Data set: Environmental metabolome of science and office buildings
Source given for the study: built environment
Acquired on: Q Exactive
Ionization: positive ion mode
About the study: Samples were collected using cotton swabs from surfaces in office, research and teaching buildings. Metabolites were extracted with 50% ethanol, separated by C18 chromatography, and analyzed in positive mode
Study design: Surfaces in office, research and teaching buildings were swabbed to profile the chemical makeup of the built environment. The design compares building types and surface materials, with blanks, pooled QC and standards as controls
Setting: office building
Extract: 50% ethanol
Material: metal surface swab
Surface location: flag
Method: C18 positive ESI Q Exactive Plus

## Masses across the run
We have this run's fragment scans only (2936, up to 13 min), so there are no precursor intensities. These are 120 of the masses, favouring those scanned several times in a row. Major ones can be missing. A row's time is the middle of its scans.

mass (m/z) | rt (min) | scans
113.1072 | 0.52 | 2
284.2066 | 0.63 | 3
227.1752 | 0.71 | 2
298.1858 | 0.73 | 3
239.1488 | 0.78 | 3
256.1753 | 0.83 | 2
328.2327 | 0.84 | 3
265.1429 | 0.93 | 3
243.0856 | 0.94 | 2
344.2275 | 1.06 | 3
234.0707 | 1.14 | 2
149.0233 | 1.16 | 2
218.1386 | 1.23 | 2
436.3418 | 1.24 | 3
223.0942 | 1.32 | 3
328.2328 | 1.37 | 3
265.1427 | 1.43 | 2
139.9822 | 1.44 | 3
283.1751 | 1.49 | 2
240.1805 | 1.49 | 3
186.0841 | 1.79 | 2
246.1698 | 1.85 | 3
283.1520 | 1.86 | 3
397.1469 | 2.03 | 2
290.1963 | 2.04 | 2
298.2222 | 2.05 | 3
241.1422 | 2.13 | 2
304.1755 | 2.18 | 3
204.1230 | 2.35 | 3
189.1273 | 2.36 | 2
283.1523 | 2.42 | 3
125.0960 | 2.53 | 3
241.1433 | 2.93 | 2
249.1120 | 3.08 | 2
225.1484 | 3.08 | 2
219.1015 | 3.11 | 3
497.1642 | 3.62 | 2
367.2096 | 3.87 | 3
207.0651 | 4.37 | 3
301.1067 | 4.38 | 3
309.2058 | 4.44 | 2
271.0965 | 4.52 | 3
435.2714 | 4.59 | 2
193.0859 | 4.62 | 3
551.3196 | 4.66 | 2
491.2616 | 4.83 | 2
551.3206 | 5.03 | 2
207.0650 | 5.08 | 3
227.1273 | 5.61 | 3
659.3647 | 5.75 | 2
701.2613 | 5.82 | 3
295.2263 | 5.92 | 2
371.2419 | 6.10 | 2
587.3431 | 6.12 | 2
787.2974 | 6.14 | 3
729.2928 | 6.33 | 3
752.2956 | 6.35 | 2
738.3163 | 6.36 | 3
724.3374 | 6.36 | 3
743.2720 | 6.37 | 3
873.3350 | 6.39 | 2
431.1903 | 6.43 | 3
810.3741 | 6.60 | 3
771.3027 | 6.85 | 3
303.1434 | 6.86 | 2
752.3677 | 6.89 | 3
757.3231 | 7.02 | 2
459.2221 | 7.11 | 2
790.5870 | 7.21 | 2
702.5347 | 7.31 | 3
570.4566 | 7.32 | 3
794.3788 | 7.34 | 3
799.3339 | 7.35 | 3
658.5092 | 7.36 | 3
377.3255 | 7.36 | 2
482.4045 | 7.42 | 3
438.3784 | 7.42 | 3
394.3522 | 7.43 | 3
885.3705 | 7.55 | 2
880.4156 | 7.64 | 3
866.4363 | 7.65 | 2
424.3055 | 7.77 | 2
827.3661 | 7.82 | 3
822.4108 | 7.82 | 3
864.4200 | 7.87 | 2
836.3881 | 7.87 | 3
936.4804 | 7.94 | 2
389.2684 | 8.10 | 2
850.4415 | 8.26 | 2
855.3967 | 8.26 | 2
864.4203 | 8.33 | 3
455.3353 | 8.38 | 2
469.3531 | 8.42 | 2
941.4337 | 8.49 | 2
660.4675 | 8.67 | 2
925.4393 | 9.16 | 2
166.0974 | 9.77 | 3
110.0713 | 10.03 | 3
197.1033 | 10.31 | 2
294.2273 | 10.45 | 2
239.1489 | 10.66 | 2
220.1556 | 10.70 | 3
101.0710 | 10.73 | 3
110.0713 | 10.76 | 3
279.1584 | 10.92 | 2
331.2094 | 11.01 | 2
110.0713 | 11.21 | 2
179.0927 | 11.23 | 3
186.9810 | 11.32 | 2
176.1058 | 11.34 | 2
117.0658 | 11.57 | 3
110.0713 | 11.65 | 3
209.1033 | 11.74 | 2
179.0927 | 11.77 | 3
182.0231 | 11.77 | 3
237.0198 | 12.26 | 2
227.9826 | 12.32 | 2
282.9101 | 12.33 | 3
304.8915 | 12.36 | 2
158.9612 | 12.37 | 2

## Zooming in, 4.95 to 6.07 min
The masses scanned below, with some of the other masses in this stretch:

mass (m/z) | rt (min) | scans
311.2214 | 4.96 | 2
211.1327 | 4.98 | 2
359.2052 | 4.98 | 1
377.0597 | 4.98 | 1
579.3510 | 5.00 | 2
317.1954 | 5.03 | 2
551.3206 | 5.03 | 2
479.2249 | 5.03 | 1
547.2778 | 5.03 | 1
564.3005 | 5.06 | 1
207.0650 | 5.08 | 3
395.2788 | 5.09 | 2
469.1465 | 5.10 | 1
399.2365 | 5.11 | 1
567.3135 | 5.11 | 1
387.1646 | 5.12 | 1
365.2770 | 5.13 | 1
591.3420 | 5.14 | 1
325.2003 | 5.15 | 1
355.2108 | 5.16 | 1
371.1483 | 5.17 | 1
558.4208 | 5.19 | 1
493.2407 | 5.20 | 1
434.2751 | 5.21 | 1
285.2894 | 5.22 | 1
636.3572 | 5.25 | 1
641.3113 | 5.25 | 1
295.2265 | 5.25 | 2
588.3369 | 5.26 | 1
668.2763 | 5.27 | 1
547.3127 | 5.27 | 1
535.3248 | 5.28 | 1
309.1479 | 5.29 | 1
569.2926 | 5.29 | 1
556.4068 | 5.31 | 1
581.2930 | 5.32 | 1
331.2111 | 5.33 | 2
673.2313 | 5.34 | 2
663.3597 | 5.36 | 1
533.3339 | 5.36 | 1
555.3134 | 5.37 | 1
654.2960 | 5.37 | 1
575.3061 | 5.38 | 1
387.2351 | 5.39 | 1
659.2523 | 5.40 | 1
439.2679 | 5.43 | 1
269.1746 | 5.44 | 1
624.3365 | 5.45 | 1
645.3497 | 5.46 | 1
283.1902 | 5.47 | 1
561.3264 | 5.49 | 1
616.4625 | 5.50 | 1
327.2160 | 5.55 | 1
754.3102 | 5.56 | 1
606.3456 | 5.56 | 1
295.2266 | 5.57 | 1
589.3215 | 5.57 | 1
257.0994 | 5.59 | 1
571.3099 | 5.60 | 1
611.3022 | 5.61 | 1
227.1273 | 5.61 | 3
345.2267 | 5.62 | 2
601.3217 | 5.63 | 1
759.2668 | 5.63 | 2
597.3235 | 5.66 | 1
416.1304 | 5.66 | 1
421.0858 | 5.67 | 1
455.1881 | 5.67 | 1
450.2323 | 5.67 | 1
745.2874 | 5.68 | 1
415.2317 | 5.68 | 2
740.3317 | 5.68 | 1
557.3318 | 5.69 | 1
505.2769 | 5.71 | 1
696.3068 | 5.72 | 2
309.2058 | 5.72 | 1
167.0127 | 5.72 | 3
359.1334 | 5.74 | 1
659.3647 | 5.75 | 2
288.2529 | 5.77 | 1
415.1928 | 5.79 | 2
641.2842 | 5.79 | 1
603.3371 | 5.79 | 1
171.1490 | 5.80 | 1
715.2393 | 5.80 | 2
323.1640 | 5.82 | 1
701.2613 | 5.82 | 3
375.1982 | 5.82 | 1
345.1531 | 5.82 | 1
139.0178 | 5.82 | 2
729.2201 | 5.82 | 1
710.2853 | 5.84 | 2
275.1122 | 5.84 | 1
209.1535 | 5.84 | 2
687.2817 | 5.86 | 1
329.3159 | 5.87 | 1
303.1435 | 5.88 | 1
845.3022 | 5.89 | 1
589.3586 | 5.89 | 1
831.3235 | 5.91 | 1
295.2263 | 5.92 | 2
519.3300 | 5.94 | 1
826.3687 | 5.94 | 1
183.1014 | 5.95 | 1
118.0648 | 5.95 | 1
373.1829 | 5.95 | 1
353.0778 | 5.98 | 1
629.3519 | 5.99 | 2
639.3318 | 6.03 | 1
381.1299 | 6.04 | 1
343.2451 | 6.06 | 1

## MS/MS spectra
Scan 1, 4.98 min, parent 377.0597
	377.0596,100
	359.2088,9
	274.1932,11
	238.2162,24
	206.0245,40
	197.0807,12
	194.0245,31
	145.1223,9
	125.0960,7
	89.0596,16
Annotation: Fragments with one fitting formula: 145.1223 C8H17O2+, 125.0960 C8H13O+, 89.0596 C4H9O2+.

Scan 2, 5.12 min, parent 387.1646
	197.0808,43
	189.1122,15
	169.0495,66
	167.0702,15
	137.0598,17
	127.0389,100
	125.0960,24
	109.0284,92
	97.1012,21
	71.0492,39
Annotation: C18H27O9+; most likely C18H26O9 as [M+H]+. No structure assigned. Confidence 0.79.
Peak formulas, by exact mass:
71.0492 C4H7O+
97.1012 C7H13+
109.0284 C6H5O2+
125.0960 C8H13O+
127.0389 C6H7O3+
137.0598 C8H9O2+
167.0702 C9H11O3+
169.0495 C8H9O4+
189.1122 C9H17O4+
197.0808 C10H13O4+

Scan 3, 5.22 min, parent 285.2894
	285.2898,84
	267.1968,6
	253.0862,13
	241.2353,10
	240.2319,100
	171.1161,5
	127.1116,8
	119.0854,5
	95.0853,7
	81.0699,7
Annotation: [M+H]+ of C17H36N2O; a weak lead is N-[3-(Dimethylamino)propyl]dodecanamide, CCCCCCCCCCCC(=O)NCCCN(C)C or something close to it. Confidence 0.58.
Peak formulas, by exact mass:
81.0699 C6H9+
95.0853 C7H11+
119.0854 C9H11+
127.1116 C8H15O+
240.2319 C15H30NO+ (C2H7N lost)
285.2898 precursor

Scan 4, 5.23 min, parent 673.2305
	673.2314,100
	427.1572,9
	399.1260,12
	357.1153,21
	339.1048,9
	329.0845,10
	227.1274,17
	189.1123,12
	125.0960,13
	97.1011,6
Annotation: Fragments with one fitting formula: 125.0960 C8H13O+, 97.1011 C7H13+. Formula candidates: C28H42NaO17+ 0.26.

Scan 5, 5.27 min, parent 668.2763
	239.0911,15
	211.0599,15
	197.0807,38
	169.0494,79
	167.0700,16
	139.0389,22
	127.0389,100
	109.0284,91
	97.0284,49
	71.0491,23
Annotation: Best ion formula, uncertain: C28H46NO17+. Confidence 0.61.
Peak formulas, by exact mass:
71.0491 C4H7O+
97.0284 C5H5O2+
109.0284 C6H5O2+
127.0389 C6H7O3+
139.0389 C7H7O3+
167.0700 C9H11O3+
169.0494 C8H9O4+
197.0807 C10H13O4+
211.0599 C10H11O5+
239.0911 C12H15O5+

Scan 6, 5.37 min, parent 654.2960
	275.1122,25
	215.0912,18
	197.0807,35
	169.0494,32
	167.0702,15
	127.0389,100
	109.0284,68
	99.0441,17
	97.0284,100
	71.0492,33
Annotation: Best ion formula, uncertain: C28H48NO16+. Confidence 0.79.
Peak formulas, by exact mass:
71.0492 C4H7O+
97.0284 C5H5O2+
99.0441 C5H7O2+
109.0284 C6H5O2+
127.0389 C6H7O3+
167.0702 C9H11O3+
169.0494 C8H9O4+
197.0807 C10H13O4+
215.0912 C10H15O5+
275.1122 C12H19O7+

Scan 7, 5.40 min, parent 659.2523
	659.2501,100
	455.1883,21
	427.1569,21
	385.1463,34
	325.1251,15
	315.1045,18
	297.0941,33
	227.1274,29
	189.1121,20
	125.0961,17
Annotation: Best ion formula, uncertain: C28H44NaO16+. Another ion of the same compound would help confirm this. Confidence 0.75.
Peak formulas, by exact mass:
125.0961 C8H13O+
189.1121 C9H17O4+
227.1274 C12H19O4+
297.0941 C12H18NaO7+
315.1045 C12H20NaO8+
325.1251 C14H22NaO7+
385.1463 C16H26NaO9+
427.1569 C18H28NaO10+
455.1883 C20H32NaO10+
659.2501 precursor

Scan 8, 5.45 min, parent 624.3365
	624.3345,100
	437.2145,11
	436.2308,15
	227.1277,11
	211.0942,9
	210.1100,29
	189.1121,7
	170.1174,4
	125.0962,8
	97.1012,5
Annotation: C30H51NNaO11+; most likely C30H51NO11 as [M+Na]+. No structure assigned. Confidence 0.80.
Peak formulas, by exact mass:
97.1012 C7H13+
125.0962 C8H13O+
170.1174 C9H16NO2+
189.1121 C9H17O4+
210.1100 C9H17NNaO3+
211.0942 C9H16NaO4+
227.1277 C12H19O4+
436.2308 C21H35NNaO7+
437.2145 C21H34NaO8+
624.3345 precursor

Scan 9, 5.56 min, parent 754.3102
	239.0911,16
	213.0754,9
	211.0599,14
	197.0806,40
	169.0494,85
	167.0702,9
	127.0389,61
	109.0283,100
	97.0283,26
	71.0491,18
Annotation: Fragments with one fitting formula: 169.0494 C8H9O4+, 167.0702 C9H11O3+, 127.0389 C6H7O3+, 109.0283 C6H5O2+, 97.0283 C5H5O2+, 71.0491 C4H7O+. Formula candidates: C32H52NO19+ 0.20.

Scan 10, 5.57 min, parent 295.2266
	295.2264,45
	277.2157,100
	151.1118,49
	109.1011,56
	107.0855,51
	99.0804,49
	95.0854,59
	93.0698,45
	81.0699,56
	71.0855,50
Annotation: Ion formula C18H31O3+; adduct and structure open. Confidence 1.00.
Peak formulas, by exact mass:
71.0855 C5H11+
81.0699 C6H9+
93.0698 C7H9+
95.0854 C7H11+
99.0804 C6H11O+
107.0855 C8H11+
109.1011 C8H13+
151.1118 C10H15O+
277.2157 C18H29O2+ (H2O lost)
295.2264 precursor

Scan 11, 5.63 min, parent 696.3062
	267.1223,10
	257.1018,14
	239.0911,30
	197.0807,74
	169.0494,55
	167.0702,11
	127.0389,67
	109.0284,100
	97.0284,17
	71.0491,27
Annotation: C30H50NO17+; most likely C30H46O17 as [M+NH4]+. No structure assigned. Confidence 0.99.
Peak formulas, by exact mass:
71.0491 C4H7O+
97.0284 C5H5O2+
109.0284 C6H5O2+
127.0389 C6H7O3+
167.0702 C9H11O3+
169.0494 C8H9O4+
197.0807 C10H13O4+
239.0911 C12H15O5+
257.1018 C12H17O6+
267.1223 C14H19O5+

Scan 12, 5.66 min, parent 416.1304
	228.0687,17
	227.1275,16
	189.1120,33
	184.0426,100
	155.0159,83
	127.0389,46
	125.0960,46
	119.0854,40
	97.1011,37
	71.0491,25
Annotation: Best ion formula, uncertain: C17H26N3O5S2+. Confidence 0.59. Likely class: Benzene and substituted derivatives.
Peak formulas, by exact mass:
71.0491 C4H7O+
97.1011 C7H13+
119.0854 C9H11+
125.0960 C8H13O+
127.0389 C6H7O3+
155.0159 C7H7O2S+
184.0426 C8H10NO2S+
189.1120 C9H17O4+
227.1275 C12H19O4+
228.0687 C10H14NO3S+

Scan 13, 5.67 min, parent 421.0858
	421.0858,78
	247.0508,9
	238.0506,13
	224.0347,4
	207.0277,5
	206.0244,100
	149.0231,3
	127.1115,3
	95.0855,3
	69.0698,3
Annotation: Formula candidates: C17H22N2NaO5S2+ 0.19.

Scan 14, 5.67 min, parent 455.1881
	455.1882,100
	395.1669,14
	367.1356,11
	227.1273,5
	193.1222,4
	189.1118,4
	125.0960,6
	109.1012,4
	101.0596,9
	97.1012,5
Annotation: Best ion formula, uncertain: C20H32NaO10+. Confidence 0.57.
Peak formulas, by exact mass:
97.1012 C7H13+
101.0596 C5H9O2+
109.1012 C8H13+
125.0960 C8H13O+
189.1118 C9H17O4+
193.1222 C12H17O2+
227.1273 C12H19O4+
367.1356 C16H24NaO8+ (C4H8O2 lost)
395.1669 C18H28NaO8+ (C2H4O2 lost)
455.1882 precursor

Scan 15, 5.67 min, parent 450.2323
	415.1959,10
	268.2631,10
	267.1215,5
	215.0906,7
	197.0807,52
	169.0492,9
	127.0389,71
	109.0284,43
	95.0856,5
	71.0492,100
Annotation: Fragments with one fitting formula: 127.0389 C6H7O3+, 109.0284 C6H5O2+, 95.0856 C7H11+, 71.0492 C4H7O+.

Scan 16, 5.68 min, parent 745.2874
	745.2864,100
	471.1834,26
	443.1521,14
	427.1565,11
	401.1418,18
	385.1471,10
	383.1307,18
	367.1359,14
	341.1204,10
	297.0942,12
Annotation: Formula candidates: C32H50NaO18+ 0.35.

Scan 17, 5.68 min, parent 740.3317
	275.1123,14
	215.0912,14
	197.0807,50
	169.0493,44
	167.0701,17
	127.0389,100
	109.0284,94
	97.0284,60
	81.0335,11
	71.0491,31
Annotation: Formula candidates: C32H54NO18+ 0.55. Top candidate: [M+NH4]+ of C32H50O18. If C32H54NO18+: assigned ions: 275.1123 C12H19O7+, 215.0912 C10H15O5+, 197.0807 C10H13O4+, 169.0493 C8H9O4+, 167.0701 C9H11O3+, 127.0389 C6H7O3+, 109.0284 C6H5O2+, 97.0284 C5H5O2+, 81.0335 C5H5O+, 71.0491 C4H7O+.

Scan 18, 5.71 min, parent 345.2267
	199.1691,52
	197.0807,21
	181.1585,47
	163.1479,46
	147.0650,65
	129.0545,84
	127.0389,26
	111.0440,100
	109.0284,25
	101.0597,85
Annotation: C18H33O6+; most likely C18H32O6 as [M+H]+. No structure assigned. Confidence 0.97.
Possible structures for C18H32O6 [M+H]+ (probability):
12% O=C(O)CCCCCCCCCCCOC(=O)CCCCC(=O)O (in silico)
88% not listed
Peak formulas, by exact mass:
101.0597 C5H9O2+
109.0284 C6H5O2+
111.0440 C6H7O2+
127.0389 C6H7O3+
129.0545 C6H9O3+
147.0650 C6H11O4+
163.1479 C12H19+
181.1585 C12H21O+
199.1691 C12H23O2+

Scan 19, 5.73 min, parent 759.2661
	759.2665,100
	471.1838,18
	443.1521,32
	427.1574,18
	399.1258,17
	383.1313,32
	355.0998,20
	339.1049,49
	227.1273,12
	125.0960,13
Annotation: Fragments with one fitting formula: 125.0960 C8H13O+. Formula candidates: C38H47O14S+ 0.12.

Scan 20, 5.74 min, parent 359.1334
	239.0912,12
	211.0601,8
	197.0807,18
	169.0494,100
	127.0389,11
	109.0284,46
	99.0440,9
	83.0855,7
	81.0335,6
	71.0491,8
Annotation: Best ion formula, uncertain: C16H23O9+. Confidence 0.89.
Peak formulas, by exact mass:
71.0491 C4H7O+
81.0335 C5H5O+
83.0855 C6H11+
99.0440 C5H7O2+
109.0284 C6H5O2+
127.0389 C6H7O3+
169.0494 C8H9O4+
197.0807 C10H13O4+
211.0601 C10H11O5+
239.0912 C12H15O5+

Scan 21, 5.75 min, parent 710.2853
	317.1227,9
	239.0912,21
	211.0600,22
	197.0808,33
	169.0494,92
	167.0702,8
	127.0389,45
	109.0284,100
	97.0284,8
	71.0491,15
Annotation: C30H48NO18+; most likely C30H44O18 as [M+NH4]+. No structure assigned. Confidence 0.98.
Peak formulas, by exact mass:
71.0491 C4H7O+
97.0284 C5H5O2+
109.0284 C6H5O2+
127.0389 C6H7O3+
167.0702 C9H11O3+
169.0494 C8H9O4+
197.0808 C10H13O4+
211.0600 C10H11O5+
239.0912 C12H15O5+
317.1227 C14H21O8+

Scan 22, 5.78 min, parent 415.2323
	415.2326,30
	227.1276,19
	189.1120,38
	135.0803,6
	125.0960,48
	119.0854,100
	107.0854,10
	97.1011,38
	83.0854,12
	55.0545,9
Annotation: Ion formula C21H35O8+; adduct and structure open. Confidence 0.94.
Peak formulas, by exact mass:
55.0545 C4H7+
83.0854 C6H11+
97.1011 C7H13+
107.0854 C8H11+
119.0854 C9H11+
125.0960 C8H13O+
135.0803 C9H11O+
189.1120 C9H17O4+
227.1276 C12H19O4+
415.2326 precursor

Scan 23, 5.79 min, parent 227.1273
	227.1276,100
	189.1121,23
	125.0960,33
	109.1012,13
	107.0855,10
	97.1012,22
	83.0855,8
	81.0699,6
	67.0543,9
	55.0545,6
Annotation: Ion formula C12H19O4+; adduct and structure open. May be an in-source fragment. Confidence 0.99.
Peak formulas, by exact mass:
55.0545 C4H7+
67.0543 C5H7+
81.0699 C6H9+
83.0855 C6H11+
97.1012 C7H13+
107.0855 C8H11+
109.1012 C8H13+
125.0960 C8H13O+
189.1121 C9H17O4+ (C3H2 lost)
227.1276 precursor

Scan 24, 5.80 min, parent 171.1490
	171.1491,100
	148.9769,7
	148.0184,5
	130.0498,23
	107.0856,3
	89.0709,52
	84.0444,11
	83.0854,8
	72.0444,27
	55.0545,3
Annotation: C9H19N2O+; most likely C9H18N2O as [M+H]+. No structure assigned. Confidence 0.91.
Possible structures for C9H18N2O [M+H]+ (probability):
14% 3-Cyclohexyl-1,1-dimethylurea, CN(C)C(=O)NC1CCCCC1
86% not listed
Peak formulas, by exact mass:
55.0545 C4H7+
72.0444 C3H6NO+ (C6H13N lost)
83.0854 C6H11+ (C3H8N2O lost)
84.0444 C4H6NO+ (C5H13N lost)
89.0709 C3H9N2O+ (C6H10 lost)
107.0856 C8H11+
171.1491 precursor

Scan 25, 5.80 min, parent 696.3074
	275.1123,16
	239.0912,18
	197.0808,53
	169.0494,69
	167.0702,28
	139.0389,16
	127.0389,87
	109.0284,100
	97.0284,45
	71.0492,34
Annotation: C30H50NO17+; most likely C30H46O17 as [M+NH4]+. No structure assigned. Confidence 0.99.
Peak formulas, by exact mass:
71.0492 C4H7O+
97.0284 C5H5O2+
109.0284 C6H5O2+
127.0389 C6H7O3+
139.0389 C7H7O3+
167.0702 C9H11O3+
169.0494 C8H9O4+
197.0808 C10H13O4+
239.0912 C12H15O5+
275.1123 C12H19O7+

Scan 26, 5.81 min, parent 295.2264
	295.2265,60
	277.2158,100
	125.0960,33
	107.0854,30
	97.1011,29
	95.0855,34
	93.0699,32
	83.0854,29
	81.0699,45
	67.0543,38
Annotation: Ion formula C18H31O3+; adduct and structure open. Confidence 1.00.
Peak formulas, by exact mass:
67.0543 C5H7+
81.0699 C6H9+
83.0854 C6H11+
93.0699 C7H9+
95.0855 C7H11+
97.1011 C7H13+
107.0854 C8H11+
125.0960 C8H13O+
277.2158 C18H29O2+ (H2O lost)
295.2265 precursor

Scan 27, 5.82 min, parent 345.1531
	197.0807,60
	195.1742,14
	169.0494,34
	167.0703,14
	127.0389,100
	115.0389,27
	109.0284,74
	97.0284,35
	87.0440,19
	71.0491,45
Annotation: Best ion formula, uncertain: C16H25O8+. Confidence 0.81.
Peak formulas, by exact mass:
71.0491 C4H7O+
87.0440 C4H7O2+
97.0284 C5H5O2+
109.0284 C6H5O2+
115.0389 C5H7O3+
127.0389 C6H7O3+
167.0703 C9H11O3+
169.0494 C8H9O4+
195.1742 C13H23O+
197.0807 C10H13O4+

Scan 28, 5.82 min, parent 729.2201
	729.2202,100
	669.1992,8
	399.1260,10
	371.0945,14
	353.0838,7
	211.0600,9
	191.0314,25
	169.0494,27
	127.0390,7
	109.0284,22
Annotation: Best ion formula, uncertain: C30H42NaO19+. Confidence 0.89.
Possible structures for C30H42O19 [M+Na]+ (probability):
10% CC(=O)OCC1OC(OC2C(COC(C)=O)OC(OC(=O)C(C)C)C(OC(C)=O)C2OC(C)=O)C(OC(C)=O)C(OC(C)=O)C1OC(C)=O
9% CC(=O)OCC1OC(OC(C)=O)C(OC(C)=O)C(OC(C)=O)C1OC1OC(COC(=O)C(C)C)C(OC(C)=O)C(OC(C)=O)C1OC(C)=O
5% C=CC(CO)OC1OC(COC(C)=O)C(OC2OC(COC(C)=O)C(OC(C)=O)C(OC(C)=O)C2OC(C)=O)C(OC(C)=O)C1OC(C)=O
4% COC1(CC2OC(COC(C)=O)C(OC(C)=O)C(OC(C)=O)C2OC(C)=O)OC(COC(C)=O)C(OC(C)=O)C(OC(C)=O)C1OC(C)=O
4% CCOC(=O)CC1(C)OCC2OC(OC3(COC(C)=O)OC(COC(C)=O)C(OC(C)=O)C3OC(C)=O)C(OC(C)=O)C(OC(C)=O)C2O1
68% not listed
Peak formulas, by exact mass:
109.0284 C6H5O2+
127.0390 C6H7O3+
169.0494 C8H9O4+
191.0314 C8H8NaO4+
211.0600 C10H11O5+
353.0838 C14H18NaO9+
371.0945 C14H20NaO10+
399.1260 C16H24NaO10+
669.1992 C28H38NaO17+ (C2H4O2 lost)
729.2202 precursor

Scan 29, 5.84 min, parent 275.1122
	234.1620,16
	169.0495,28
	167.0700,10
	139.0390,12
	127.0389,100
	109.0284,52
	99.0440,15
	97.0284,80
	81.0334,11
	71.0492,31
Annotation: Ion formula C12H19O7+; adduct and structure open. Confidence 1.00.
Peak formulas, by exact mass:
71.0492 C4H7O+
81.0334 C5H5O+
97.0284 C5H5O2+
99.0440 C5H7O2+
109.0284 C6H5O2+
127.0389 C6H7O3+
139.0390 C7H7O3+
167.0700 C9H11O3+
169.0495 C8H9O4+

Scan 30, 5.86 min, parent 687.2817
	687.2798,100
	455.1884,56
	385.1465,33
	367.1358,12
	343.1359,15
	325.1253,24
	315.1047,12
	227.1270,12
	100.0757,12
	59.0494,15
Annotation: Fragments with one fitting formula: 100.0757 C5H10NO+, 59.0494 C3H7O+.

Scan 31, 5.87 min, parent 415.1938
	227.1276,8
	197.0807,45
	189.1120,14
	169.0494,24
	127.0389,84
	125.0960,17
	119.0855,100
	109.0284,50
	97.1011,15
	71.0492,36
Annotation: Fragments with one fitting formula: 169.0494 C8H9O4+, 127.0389 C6H7O3+, 125.0960 C8H13O+, 119.0855 C9H11+, 109.0284 C6H5O2+, 97.1011 C7H13+, 71.0492 C4H7O+. Formula candidates: C24H31O4S+ 0.33.

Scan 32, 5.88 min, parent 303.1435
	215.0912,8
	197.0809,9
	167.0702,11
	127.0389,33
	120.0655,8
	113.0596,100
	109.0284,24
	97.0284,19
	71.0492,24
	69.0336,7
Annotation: Ion formula C14H23O7+; adduct and structure open. Confidence 0.99.
Peak formulas, by exact mass:
69.0336 C4H5O+
71.0492 C4H7O+
97.0284 C5H5O2+
109.0284 C6H5O2+
113.0596 C6H9O2+
127.0389 C6H7O3+
167.0702 C9H11O3+
197.0809 C10H13O4+
215.0912 C10H15O5+ (C4H8O2 lost)

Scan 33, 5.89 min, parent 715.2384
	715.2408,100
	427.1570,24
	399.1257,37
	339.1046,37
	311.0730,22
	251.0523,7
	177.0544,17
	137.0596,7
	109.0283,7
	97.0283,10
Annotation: Appears at about the same time as scan 21, and the two masses fit one molecule, C30H44O18, as [M+NH4]+ there and [M+Na]+ here. That would make the ion C30H44NaO18+.
Peak formulas, by exact mass:
97.0283 C5H5O2+
109.0283 C6H5O2+
137.0596 C8H9O2+
177.0544 C10H9O3+
251.0523 C10H12NaO6+
311.0730 C12H16NaO8+
339.1046 C14H20NaO8+
399.1257 C16H24NaO10+
427.1570 C18H28NaO10+
715.2408 precursor

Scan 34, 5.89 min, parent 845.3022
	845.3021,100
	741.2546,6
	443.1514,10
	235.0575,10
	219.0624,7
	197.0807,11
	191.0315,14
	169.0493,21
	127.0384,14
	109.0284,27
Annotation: Fragments with one fitting formula: 169.0493 C8H9O4+, 109.0284 C6H5O2+.

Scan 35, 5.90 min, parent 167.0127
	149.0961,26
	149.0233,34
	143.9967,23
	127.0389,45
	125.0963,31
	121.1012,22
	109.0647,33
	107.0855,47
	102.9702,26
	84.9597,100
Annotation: Probably not a sample metabolite as such: calcium adduct ion, CaC5H7N2O2+. This scan alone may not settle the call. Confidence 0.87.

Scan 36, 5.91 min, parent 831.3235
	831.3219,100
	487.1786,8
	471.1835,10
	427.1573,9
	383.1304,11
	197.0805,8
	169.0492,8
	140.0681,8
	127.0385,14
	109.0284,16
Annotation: Fragments with one fitting formula: 127.0385 C6H7O3+, 109.0284 C6H5O2+.

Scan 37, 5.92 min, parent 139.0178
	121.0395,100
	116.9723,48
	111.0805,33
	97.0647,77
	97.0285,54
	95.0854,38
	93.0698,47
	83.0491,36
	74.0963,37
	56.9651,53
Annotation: Unassigned.

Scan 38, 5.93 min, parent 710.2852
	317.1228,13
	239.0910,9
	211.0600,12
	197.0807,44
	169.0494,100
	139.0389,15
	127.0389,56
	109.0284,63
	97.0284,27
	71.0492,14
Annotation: C30H48NO18+; most likely C30H44O18 as [M+NH4]+. No structure assigned. Confidence 0.98.
Peak formulas, by exact mass:
71.0492 C4H7O+
97.0284 C5H5O2+
109.0284 C6H5O2+
127.0389 C6H7O3+
139.0389 C7H7O3+
169.0494 C8H9O4+
197.0807 C10H13O4+
211.0600 C10H11O5+
239.0910 C12H15O5+
317.1228 C14H21O8+

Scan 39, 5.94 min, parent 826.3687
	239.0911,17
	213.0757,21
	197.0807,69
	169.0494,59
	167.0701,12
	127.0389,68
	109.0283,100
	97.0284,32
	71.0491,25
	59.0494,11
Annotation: Fragments with one fitting formula: 169.0494 C8H9O4+, 127.0389 C6H7O3+, 109.0283 C6H5O2+, 97.0284 C5H5O2+, 71.0491 C4H7O+, 59.0494 C3H7O+.

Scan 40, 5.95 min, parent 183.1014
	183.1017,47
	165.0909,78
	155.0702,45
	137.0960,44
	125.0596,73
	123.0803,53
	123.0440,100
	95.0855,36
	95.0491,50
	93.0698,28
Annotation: Ion formula C10H15O3+; adduct and structure open. Confidence 1.00.
Peak formulas, by exact mass:
93.0698 C7H9+ (C3H6O3 lost)
95.0491 C6H7O+ (C4H8O2 lost)
95.0855 C7H11+ (C3H4O3 lost)
123.0440 C7H7O2+ (C3H8O lost)
123.0803 C8H11O+ (C2H4O2 lost)
125.0596 C7H9O2+ (C3H6O lost)
137.0960 C9H13O+ (CH2O2 lost)
155.0702 C8H11O3+ (C2H4 lost)
165.0909 C10H13O2+ (H2O lost)
183.1017 precursor

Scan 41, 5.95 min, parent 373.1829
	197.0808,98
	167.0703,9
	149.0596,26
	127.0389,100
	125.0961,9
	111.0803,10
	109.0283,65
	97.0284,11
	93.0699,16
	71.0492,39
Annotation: Fragments with one fitting formula: 167.0703 C9H11O3+, 127.0389 C6H7O3+, 125.0961 C8H13O+, 111.0803 C7H11O+, 109.0283 C6H5O2+, 97.0284 C5H5O2+, 93.0699 C7H9+, 71.0492 C4H7O+. Formula candidates: C16H30NaO8+ 0.13.

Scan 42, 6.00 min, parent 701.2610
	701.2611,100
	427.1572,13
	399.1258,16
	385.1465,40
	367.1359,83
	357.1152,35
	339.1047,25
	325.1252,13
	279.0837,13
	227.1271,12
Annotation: C30H46NaO17+; most likely C30H46O17 as [M+Na]+. No structure assigned. Confidence 0.83.
Peak formulas, by exact mass:
227.1271 C12H19O4+
279.0837 C12H16NaO6+
325.1252 C14H22NaO7+
339.1047 C14H20NaO8+
357.1152 C14H22NaO9+
367.1359 C16H24NaO8+
385.1465 C16H26NaO9+
399.1258 C16H24NaO10+
427.1572 C18H28NaO10+
701.2611 precursor

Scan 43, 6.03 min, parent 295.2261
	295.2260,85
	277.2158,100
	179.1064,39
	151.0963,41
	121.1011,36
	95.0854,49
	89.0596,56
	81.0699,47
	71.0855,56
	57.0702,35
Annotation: C18H31O3+; most likely C18H30O3 as [M+H]+. No structure assigned. Confidence 0.96.
Peak formulas, by exact mass:
57.0702 C4H9+
71.0855 C5H11+
81.0699 C6H9+
95.0854 C7H11+
121.1011 C9H13+
179.1064 C11H15O2+
277.2158 C18H29O2+ (H2O lost)
295.2260 precursor

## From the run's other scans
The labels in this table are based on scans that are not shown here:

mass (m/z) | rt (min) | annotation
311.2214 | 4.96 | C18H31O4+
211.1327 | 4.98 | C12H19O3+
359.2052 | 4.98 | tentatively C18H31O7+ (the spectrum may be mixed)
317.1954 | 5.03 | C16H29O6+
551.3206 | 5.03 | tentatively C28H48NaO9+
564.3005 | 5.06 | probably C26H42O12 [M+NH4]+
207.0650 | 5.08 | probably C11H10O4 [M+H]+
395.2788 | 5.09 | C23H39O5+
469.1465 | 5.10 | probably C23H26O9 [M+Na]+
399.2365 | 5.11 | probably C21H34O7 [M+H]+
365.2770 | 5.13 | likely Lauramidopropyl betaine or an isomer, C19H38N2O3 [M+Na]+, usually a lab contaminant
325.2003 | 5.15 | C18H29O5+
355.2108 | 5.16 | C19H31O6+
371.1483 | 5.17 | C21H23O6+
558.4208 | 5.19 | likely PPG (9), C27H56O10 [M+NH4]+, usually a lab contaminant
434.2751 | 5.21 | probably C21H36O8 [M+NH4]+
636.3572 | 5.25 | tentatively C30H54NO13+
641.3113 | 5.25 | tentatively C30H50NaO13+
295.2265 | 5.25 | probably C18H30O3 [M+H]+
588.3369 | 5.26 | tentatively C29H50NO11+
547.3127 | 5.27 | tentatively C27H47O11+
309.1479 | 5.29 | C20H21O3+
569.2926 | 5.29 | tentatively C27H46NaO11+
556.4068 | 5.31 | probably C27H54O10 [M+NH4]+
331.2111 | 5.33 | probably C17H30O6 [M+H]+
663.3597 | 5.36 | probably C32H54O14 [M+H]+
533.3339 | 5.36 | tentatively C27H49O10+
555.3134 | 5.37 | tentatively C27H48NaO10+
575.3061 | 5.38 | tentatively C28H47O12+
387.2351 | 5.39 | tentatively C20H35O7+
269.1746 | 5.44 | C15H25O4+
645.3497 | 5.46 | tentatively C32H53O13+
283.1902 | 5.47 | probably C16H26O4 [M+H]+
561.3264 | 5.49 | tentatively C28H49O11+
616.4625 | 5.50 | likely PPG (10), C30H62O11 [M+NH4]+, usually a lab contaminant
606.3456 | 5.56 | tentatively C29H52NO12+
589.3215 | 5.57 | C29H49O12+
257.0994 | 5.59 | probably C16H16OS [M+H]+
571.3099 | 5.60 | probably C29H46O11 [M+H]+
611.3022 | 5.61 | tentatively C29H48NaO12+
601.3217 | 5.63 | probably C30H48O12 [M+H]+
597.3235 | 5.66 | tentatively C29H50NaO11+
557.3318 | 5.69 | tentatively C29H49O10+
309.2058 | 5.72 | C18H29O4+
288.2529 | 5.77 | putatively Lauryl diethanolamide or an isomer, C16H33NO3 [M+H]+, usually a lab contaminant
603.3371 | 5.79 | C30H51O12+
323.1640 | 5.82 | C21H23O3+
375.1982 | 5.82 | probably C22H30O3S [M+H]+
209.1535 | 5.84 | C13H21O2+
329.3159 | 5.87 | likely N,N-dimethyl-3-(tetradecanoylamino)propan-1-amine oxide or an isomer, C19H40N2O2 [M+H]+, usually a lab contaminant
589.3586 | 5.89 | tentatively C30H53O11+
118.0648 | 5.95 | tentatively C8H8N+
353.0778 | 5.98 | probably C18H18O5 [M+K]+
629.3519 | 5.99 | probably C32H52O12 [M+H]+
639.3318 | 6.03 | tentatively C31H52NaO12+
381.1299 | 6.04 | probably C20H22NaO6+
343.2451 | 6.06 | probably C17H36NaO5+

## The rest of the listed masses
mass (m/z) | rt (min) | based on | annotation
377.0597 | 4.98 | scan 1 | unknown
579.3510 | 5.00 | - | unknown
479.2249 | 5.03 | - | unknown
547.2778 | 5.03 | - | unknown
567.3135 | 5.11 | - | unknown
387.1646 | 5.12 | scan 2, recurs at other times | probably C18H26O9 [M+H]+ (perhaps background, or a peak's tail)
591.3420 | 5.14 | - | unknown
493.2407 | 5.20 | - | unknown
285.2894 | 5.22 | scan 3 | tentatively N-[3-(Dimethylamino)propyl]dodecanamide or an isomer, C17H36N2O [M+H]+, usually a lab contaminant
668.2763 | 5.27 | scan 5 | tentatively C28H46NO17+
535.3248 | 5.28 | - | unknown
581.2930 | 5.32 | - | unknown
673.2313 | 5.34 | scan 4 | unknown
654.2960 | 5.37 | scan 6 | tentatively C28H48NO16+
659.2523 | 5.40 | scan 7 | tentatively C28H44NaO16+
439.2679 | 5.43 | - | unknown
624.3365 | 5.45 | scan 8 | probably C30H51NO11 [M+Na]+
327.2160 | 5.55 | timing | probably [M+H-H2O]+ of the molecule that gives 345.2267 (C18H32O6)
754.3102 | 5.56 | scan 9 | unknown
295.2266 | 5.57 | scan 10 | C18H31O3+
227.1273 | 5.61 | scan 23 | C12H19O4+
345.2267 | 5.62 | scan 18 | probably C18H32O6 [M+H]+
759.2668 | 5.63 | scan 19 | unknown
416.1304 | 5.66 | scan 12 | tentatively C17H26N3O5S2+
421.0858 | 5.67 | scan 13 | unknown
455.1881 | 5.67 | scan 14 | tentatively C20H32NaO10+
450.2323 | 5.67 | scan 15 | unknown
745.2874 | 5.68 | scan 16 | unknown
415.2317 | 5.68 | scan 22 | C21H35O8+
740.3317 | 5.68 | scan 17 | unknown
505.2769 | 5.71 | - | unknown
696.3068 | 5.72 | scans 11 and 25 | probably C30H46O17 [M+NH4]+
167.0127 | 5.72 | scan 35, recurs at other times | probably a calcium adduct ion (perhaps background, or a peak's tail)
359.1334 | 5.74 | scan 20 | tentatively C16H23O9+
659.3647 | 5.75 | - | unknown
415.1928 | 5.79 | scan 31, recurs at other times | unknown (perhaps background, or a peak's tail)
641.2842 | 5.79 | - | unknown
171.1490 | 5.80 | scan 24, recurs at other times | probably C9H18N2O [M+H]+ (perhaps background, or a peak's tail)
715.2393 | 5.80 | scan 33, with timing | probably [M+Na]+ of the molecule that gives 710.2853 (C30H44O18)
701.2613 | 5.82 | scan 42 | probably C30H46O17 [M+Na]+
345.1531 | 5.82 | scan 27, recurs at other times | tentatively C16H25O8+ (perhaps background, or a peak's tail)
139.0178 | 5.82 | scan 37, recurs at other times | unknown (perhaps background, or a peak's tail)
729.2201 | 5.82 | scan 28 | tentatively C30H42NaO19+
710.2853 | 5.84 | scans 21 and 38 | probably C30H44O18 [M+NH4]+
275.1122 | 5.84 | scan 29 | C12H19O7+
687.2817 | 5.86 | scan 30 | unknown
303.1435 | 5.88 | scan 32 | C14H23O7+
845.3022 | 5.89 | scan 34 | unknown
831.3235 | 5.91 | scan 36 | unknown
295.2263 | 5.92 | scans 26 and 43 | probably C18H30O3 [M+H]+
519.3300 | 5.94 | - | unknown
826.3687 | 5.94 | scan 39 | unknown
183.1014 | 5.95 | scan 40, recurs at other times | C10H15O3+ (perhaps background, or a peak's tail)
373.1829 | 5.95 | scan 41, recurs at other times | unknown (perhaps background, or a peak's tail)

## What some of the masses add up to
- At 5.62 min, 2 masses probably come from one molecule, C18H32O6: 345.2267 [M+H]+ and 327.2160 [M+H-H2O]+.
- At 5.84 min, 2 masses probably come from one molecule, C30H44O18: 710.2853 [M+NH4]+ and 715.2393 [M+Na]+.